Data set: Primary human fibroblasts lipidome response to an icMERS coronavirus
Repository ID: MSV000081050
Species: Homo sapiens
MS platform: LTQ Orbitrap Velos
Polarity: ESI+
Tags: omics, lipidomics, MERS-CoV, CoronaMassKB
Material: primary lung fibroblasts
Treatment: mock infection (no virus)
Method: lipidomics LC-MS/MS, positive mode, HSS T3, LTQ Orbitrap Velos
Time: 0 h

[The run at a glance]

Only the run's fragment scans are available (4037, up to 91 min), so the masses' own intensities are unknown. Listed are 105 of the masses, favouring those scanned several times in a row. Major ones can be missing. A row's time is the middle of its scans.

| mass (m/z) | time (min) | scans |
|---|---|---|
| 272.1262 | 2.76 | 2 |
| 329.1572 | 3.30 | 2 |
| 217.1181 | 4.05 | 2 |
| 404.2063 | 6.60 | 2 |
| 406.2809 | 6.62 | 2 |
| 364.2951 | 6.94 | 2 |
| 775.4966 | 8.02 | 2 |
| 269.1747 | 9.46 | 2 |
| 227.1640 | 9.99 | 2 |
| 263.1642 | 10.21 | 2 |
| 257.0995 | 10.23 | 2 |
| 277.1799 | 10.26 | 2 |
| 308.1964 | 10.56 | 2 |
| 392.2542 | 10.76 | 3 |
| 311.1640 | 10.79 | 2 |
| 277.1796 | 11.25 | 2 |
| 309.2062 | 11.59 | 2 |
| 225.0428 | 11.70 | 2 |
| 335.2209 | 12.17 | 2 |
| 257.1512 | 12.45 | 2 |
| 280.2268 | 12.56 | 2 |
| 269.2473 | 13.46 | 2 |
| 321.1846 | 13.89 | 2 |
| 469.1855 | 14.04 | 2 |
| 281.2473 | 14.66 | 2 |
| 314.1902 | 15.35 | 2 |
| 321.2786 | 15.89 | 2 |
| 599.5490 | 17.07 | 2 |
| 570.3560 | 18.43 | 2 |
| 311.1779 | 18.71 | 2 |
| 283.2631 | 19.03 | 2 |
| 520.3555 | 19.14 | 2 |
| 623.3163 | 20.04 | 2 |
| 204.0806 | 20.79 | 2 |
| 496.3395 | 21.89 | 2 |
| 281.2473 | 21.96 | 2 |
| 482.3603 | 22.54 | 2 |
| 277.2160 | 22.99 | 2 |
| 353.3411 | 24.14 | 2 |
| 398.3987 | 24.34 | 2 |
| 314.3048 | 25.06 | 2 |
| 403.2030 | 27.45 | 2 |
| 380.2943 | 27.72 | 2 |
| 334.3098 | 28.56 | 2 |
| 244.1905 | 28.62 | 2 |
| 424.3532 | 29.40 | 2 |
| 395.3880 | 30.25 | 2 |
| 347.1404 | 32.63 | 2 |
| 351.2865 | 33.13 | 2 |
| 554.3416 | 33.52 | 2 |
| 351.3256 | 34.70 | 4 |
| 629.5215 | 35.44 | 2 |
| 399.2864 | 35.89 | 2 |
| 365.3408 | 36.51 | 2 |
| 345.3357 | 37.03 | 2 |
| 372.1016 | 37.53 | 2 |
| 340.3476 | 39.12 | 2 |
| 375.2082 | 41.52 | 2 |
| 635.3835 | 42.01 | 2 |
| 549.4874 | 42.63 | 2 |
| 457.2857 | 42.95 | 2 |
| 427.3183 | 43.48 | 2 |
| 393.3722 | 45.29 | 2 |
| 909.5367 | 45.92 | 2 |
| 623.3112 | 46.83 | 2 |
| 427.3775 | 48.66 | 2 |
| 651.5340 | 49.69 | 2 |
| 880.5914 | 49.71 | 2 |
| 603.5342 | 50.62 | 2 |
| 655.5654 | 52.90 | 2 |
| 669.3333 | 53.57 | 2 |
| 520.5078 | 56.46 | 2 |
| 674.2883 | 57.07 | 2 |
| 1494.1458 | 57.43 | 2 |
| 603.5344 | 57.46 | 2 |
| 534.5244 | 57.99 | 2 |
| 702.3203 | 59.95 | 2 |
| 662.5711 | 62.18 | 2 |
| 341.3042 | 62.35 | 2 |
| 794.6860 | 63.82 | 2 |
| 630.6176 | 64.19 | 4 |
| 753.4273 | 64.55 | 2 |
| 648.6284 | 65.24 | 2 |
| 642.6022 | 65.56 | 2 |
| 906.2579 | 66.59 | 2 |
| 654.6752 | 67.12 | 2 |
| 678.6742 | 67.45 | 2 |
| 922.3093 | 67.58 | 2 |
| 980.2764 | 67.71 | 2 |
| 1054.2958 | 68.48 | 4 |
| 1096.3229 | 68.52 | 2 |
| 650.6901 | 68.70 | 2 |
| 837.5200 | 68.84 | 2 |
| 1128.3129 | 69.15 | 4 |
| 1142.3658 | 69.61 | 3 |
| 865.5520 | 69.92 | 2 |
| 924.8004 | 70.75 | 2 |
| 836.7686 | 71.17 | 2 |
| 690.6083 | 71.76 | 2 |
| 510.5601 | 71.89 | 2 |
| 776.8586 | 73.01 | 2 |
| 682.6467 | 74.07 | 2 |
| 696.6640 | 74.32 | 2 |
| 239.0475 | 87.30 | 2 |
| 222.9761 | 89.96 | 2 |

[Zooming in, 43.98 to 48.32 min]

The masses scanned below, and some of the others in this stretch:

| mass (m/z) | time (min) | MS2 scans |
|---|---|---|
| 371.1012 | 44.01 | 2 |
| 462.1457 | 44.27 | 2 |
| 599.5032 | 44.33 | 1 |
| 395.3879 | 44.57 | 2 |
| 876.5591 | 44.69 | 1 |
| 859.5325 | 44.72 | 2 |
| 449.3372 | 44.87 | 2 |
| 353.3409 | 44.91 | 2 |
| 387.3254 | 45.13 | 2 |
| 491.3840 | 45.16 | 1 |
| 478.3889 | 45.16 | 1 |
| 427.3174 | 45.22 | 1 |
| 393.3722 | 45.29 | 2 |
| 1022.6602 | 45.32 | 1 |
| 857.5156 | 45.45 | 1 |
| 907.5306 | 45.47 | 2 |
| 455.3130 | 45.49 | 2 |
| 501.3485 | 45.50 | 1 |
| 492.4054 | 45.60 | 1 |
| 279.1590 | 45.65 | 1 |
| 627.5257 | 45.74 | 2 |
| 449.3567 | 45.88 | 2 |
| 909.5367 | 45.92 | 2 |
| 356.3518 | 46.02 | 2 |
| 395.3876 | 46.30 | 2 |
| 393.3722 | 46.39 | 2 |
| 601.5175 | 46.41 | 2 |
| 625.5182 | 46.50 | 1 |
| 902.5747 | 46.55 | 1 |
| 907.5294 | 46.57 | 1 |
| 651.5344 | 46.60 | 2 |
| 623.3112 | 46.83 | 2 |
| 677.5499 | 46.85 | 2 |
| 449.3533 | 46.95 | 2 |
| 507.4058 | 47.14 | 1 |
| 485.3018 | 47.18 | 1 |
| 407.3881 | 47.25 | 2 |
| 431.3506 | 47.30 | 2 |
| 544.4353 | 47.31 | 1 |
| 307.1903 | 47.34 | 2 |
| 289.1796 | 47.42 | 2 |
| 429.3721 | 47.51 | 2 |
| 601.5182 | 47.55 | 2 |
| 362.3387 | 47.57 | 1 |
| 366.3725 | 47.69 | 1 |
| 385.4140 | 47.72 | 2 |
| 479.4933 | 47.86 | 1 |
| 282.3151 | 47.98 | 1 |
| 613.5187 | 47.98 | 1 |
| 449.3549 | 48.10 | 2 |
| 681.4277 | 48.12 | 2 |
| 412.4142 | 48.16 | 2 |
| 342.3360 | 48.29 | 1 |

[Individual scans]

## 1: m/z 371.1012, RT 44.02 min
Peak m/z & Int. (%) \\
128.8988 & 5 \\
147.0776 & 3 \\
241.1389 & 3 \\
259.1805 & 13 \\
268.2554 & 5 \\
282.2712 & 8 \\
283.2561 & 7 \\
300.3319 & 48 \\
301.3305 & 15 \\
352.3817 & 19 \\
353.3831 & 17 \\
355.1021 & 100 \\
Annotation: Likely siloxane background ion. A better scan would help confirm this. Estimated probability 0.93.

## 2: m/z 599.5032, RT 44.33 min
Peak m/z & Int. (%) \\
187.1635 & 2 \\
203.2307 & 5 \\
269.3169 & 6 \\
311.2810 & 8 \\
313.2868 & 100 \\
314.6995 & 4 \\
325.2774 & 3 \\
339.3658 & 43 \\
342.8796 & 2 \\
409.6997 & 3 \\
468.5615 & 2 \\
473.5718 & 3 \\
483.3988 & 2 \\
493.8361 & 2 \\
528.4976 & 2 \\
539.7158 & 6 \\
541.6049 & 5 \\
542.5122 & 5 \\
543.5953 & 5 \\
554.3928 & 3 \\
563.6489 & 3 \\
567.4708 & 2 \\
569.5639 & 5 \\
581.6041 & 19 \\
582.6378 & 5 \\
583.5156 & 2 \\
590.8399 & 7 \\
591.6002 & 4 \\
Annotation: Tentative composition C39H67O4+. A better scan would help confirm this.

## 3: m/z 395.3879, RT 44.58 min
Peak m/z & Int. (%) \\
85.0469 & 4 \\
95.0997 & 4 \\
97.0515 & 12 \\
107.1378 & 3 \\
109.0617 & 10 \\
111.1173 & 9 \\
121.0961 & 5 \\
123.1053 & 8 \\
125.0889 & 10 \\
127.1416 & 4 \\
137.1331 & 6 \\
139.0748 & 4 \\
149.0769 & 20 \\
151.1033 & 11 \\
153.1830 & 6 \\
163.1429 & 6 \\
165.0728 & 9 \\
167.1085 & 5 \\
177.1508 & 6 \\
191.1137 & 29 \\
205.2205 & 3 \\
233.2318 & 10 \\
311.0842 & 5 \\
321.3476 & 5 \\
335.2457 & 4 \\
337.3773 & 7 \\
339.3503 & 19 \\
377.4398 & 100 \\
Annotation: Composition C26H51O2+; not identified further. A better scan would help confirm this. Some main peaks are unassigned, so the spectrum may be mixed.

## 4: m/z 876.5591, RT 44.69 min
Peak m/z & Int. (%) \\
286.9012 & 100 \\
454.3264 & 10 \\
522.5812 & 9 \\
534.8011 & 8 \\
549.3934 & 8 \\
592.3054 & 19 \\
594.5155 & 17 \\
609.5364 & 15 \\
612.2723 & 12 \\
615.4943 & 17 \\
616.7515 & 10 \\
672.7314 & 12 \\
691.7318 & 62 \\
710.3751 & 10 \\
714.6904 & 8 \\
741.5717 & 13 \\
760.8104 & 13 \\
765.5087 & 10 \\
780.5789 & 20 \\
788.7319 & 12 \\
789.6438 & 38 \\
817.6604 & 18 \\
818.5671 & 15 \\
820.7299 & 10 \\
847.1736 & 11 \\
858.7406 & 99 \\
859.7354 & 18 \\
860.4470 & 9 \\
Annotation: Tentative composition C45H83NO13P+. Some main peaks are unassigned, so the spectrum may be mixed.

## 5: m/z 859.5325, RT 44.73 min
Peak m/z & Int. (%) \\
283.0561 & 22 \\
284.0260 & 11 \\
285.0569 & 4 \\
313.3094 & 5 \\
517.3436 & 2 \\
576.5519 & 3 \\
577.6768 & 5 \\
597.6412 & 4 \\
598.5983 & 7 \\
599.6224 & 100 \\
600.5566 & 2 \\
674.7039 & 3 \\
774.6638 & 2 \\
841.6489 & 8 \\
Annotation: Tentative composition C50H76NaO10+. Some main peaks are unassigned, so the spectrum may be mixed.

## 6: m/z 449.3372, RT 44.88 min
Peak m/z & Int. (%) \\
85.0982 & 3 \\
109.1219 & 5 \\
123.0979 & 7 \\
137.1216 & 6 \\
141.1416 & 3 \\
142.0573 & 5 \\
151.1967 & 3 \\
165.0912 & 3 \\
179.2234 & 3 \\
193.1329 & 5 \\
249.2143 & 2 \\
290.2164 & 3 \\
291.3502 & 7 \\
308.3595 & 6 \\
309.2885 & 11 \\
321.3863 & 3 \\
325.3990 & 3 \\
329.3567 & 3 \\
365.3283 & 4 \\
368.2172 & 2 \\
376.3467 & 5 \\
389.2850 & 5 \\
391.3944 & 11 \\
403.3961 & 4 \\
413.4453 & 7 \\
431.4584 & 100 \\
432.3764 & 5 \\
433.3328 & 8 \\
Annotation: Tentative composition C26H45N2O4+. A better scan would help confirm this. Some main peaks are unassigned, so the spectrum may be mixed.

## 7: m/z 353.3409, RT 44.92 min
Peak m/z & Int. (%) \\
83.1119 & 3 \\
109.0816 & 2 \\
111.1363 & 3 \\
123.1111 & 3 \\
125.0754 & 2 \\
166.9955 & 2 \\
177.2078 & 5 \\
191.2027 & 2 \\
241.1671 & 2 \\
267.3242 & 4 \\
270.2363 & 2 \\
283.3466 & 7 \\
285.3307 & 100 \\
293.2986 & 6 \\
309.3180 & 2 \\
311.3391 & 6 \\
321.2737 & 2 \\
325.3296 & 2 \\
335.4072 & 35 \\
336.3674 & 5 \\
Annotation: Tentative composition C23H45O2+. A better scan would help confirm this. Some main peaks are unassigned, so the spectrum may be mixed.

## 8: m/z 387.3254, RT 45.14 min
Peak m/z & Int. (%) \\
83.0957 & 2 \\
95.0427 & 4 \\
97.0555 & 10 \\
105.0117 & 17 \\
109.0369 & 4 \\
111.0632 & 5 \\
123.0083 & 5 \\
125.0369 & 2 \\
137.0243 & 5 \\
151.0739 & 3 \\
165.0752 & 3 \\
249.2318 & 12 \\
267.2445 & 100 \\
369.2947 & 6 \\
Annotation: Composition C26H43O2+; not identified further. A better scan would help confirm this. Some main peaks are unassigned, so the spectrum may be mixed.

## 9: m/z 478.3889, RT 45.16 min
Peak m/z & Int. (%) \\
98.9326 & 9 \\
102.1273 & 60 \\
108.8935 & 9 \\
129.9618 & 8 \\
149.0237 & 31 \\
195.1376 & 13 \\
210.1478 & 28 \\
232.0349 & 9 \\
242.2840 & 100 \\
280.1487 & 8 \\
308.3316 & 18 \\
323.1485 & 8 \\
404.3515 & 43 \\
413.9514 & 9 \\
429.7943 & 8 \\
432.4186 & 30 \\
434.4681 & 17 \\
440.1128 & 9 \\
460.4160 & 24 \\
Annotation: Composition C29H52NO4+; not identified further. Estimated probability 0.94.
Peak assignments: 149.0237: C8H5O3+ | 195.1376: C12H19O2+ | 210.1478: C12H20NO2+ | 242.2840: C16H36N+ | 308.3316: C21H42N+ | 404.3515: C26H46NO2+ loss of C3H6O2

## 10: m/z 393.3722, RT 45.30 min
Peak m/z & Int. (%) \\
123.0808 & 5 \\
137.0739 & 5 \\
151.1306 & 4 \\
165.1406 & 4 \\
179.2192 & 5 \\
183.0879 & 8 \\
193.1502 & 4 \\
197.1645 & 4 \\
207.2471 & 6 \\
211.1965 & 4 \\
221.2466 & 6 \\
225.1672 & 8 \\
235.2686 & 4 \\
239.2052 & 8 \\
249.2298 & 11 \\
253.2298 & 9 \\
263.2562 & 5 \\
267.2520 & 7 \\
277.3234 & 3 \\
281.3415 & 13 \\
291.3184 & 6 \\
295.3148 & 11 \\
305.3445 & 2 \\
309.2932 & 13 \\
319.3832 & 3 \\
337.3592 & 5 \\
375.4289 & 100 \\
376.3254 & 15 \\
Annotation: Tentative composition C26H49O2+. A better scan would help confirm this. Some main peaks are unassigned, so the spectrum may be mixed.

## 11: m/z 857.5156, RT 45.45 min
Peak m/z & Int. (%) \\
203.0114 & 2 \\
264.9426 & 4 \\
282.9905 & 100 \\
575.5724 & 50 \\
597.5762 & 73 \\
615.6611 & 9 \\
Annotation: Tentative composition C43H79NaO13P+. A better scan would help confirm this.

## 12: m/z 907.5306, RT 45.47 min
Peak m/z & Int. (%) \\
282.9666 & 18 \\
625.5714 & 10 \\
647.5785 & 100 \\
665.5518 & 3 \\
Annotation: Composition C47H81NaO13P+; not identified further. A better scan would help confirm this.

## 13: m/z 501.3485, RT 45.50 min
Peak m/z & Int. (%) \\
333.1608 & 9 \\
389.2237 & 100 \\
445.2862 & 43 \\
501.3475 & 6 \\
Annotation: Ion C31H50O3P+, likely [M+H]+ of C31H49O3P; structure open. Estimated probability 0.97.
Peak assignments: 333.1608: C19H26O3P+ | 389.2237: C23H34O3P+ | 445.2862: C27H42O3P+ loss of C4H8 | 501.3475: C31H50O3P+ (precursor)

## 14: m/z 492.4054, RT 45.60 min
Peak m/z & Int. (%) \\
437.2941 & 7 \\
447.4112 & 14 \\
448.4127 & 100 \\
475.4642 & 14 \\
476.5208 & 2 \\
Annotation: Candidate ion formulas, none certain: C30H54NO4+ 0.36. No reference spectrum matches.

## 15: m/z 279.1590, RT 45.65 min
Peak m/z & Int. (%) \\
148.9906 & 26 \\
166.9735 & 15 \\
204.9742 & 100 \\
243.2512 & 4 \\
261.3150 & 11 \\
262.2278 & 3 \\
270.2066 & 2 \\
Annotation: Composition C16H23O4+; not identified further. A better scan would help confirm this. Some main peaks are unassigned, so the spectrum may be mixed.

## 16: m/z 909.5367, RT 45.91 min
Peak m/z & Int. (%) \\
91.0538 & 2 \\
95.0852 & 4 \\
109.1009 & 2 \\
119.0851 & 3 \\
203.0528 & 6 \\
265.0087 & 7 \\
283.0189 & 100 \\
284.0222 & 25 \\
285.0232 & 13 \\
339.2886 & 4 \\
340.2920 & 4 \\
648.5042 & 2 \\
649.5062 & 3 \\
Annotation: A weak lead: PI 38:5, C47H81O13P, [M+Na]+. What was isolated is the M+2 isotope of that ion. Estimated probability 0.53.

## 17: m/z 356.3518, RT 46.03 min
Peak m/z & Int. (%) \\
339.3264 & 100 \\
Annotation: Composition C22H46NO2+; not identified further. Estimated probability 1.00.
Peak assignments: 339.3264: C22H43O2+ loss of NH3

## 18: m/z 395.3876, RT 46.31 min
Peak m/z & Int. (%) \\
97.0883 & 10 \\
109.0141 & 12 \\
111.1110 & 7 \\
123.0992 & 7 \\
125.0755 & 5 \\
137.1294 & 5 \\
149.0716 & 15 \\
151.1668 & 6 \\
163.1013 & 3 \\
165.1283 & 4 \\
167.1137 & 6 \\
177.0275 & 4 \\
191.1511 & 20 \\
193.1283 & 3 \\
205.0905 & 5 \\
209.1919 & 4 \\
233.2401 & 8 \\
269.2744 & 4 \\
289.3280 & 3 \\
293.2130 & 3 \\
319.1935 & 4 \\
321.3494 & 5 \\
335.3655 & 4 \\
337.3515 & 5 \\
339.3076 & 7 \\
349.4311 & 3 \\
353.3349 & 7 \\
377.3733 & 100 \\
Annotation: Composition C26H51O2+; not identified further. A better scan would help confirm this.

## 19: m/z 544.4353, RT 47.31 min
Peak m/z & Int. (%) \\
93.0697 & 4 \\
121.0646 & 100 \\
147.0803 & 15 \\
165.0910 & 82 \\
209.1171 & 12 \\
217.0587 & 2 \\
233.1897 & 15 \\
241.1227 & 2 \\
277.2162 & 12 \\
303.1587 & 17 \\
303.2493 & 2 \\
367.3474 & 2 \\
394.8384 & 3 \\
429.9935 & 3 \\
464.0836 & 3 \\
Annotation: Ion C34H58NO4+, likely [M+NH4]+ of C34H54O4; structure open. Estimated probability 0.91.
Ranked candidates for C34H54O4 [M+NH4]+: CC(C)(C)CC(C)(C)c1ccc(OCCOCCOCCOc2ccc(C(C)(C)CC(C)(C)C)cc2)cc1 (in silico): 0.17 | none of these: 0.83
Peak assignments: 93.0697: C7H9+ | 121.0646: C8H9O+ | 147.0803: C10H11O+ | 165.0910: C10H13O2+ | 209.1171: C12H17O3+ | 233.1897: C16H25O+ | 277.2162: C18H29O2+ | 303.1587: C18H23O4+

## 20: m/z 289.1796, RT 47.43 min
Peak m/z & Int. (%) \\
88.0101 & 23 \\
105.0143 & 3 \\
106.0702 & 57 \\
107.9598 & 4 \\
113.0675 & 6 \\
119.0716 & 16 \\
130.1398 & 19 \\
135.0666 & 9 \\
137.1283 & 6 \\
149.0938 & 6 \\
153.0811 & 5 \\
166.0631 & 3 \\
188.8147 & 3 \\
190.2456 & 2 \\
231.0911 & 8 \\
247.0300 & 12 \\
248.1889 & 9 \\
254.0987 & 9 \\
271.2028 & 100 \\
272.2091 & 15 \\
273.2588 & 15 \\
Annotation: Tentative composition C18H25O3+. Another ion of the same compound would help confirm this. Some main peaks are unassigned, so the spectrum may be mixed.

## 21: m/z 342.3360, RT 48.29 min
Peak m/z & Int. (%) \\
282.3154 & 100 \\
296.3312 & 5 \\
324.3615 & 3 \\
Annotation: Ion C21H44NO2+, likely [M+H]+ of C21H43NO2; structure open. Estimated probability 0.88.
Peak assignments: 282.3154: C19H40N+ loss of C2H4O2 | 296.3312: C20H42N+ loss of CH2O2

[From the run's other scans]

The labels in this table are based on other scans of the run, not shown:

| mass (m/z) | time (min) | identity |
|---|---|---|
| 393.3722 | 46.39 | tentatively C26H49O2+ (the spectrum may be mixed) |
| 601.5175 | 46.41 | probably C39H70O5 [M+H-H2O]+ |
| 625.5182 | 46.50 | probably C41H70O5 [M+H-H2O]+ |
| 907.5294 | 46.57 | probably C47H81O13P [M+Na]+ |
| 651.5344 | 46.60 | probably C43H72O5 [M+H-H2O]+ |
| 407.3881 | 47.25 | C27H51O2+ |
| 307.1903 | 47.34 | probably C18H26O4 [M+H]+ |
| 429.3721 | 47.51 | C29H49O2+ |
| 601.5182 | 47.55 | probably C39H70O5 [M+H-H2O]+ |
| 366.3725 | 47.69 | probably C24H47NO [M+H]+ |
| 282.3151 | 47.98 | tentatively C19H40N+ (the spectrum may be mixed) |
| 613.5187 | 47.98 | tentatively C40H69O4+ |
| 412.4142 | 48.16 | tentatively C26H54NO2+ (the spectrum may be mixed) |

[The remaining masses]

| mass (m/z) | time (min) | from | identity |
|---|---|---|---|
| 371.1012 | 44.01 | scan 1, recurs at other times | probably a siloxane background ion (perhaps background, or a peak's tail) |
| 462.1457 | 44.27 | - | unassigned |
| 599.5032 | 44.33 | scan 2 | tentatively C39H67O4+ |
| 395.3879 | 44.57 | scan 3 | probably C26H51O2+ (the spectrum may be mixed) |
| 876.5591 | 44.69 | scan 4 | tentatively C45H83NO13P+ (the spectrum may be mixed) |
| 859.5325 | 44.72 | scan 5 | tentatively C50H76NaO10+ (the spectrum may be mixed) |
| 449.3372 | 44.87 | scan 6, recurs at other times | tentatively C26H45N2O4+ (the spectrum may be mixed) (perhaps background, or a peak's tail) |
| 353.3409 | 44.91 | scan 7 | tentatively C23H45O2+ (the spectrum may be mixed) |
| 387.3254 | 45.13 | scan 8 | probably C26H43O2+ (the spectrum may be mixed) |
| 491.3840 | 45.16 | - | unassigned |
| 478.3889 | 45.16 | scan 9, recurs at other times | C29H52NO4+ (perhaps background, or a peak's tail) |
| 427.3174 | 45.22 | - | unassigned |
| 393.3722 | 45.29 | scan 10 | tentatively C26H49O2+ (the spectrum may be mixed) |
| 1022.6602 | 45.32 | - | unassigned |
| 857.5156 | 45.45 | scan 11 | tentatively C43H79NaO13P+ |
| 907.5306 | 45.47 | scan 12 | probably C47H81NaO13P+ |
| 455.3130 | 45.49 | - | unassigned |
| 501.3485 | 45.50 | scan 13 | probably C31H49O3P [M+H]+ |
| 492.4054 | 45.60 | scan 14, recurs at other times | unassigned (perhaps background, or a peak's tail) |
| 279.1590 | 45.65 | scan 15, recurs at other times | probably C16H23O4+ (the spectrum may be mixed) (perhaps background, or a peak's tail) |
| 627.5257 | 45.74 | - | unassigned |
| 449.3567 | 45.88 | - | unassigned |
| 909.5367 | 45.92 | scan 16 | perhaps an isotope peak of C47H81NaO13P+ |
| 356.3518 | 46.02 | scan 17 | C22H46NO2+ |
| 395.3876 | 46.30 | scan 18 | probably C26H51O2+ |
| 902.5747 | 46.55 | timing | probably [M+NH4]+ of the molecule that gives 907.5294 (C47H81O13P) |
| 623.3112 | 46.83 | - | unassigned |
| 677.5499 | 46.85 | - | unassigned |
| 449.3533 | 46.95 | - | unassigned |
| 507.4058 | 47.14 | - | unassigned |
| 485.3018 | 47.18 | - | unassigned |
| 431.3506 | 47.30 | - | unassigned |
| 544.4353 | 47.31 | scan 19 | probably C34H54O4 [M+NH4]+ |
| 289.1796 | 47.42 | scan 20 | tentatively C18H25O3+ (the spectrum may be mixed) |
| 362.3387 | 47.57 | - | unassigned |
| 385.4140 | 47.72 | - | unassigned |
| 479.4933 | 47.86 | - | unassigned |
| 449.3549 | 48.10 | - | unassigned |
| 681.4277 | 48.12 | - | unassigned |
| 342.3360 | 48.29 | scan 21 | probably C21H43NO2 [M+H]+ |

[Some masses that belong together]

- At 46.57 min, 2 masses probably come from one molecule, C47H81O13P: 907.5294 [M+Na]+ and 902.5747 [M+NH4]+.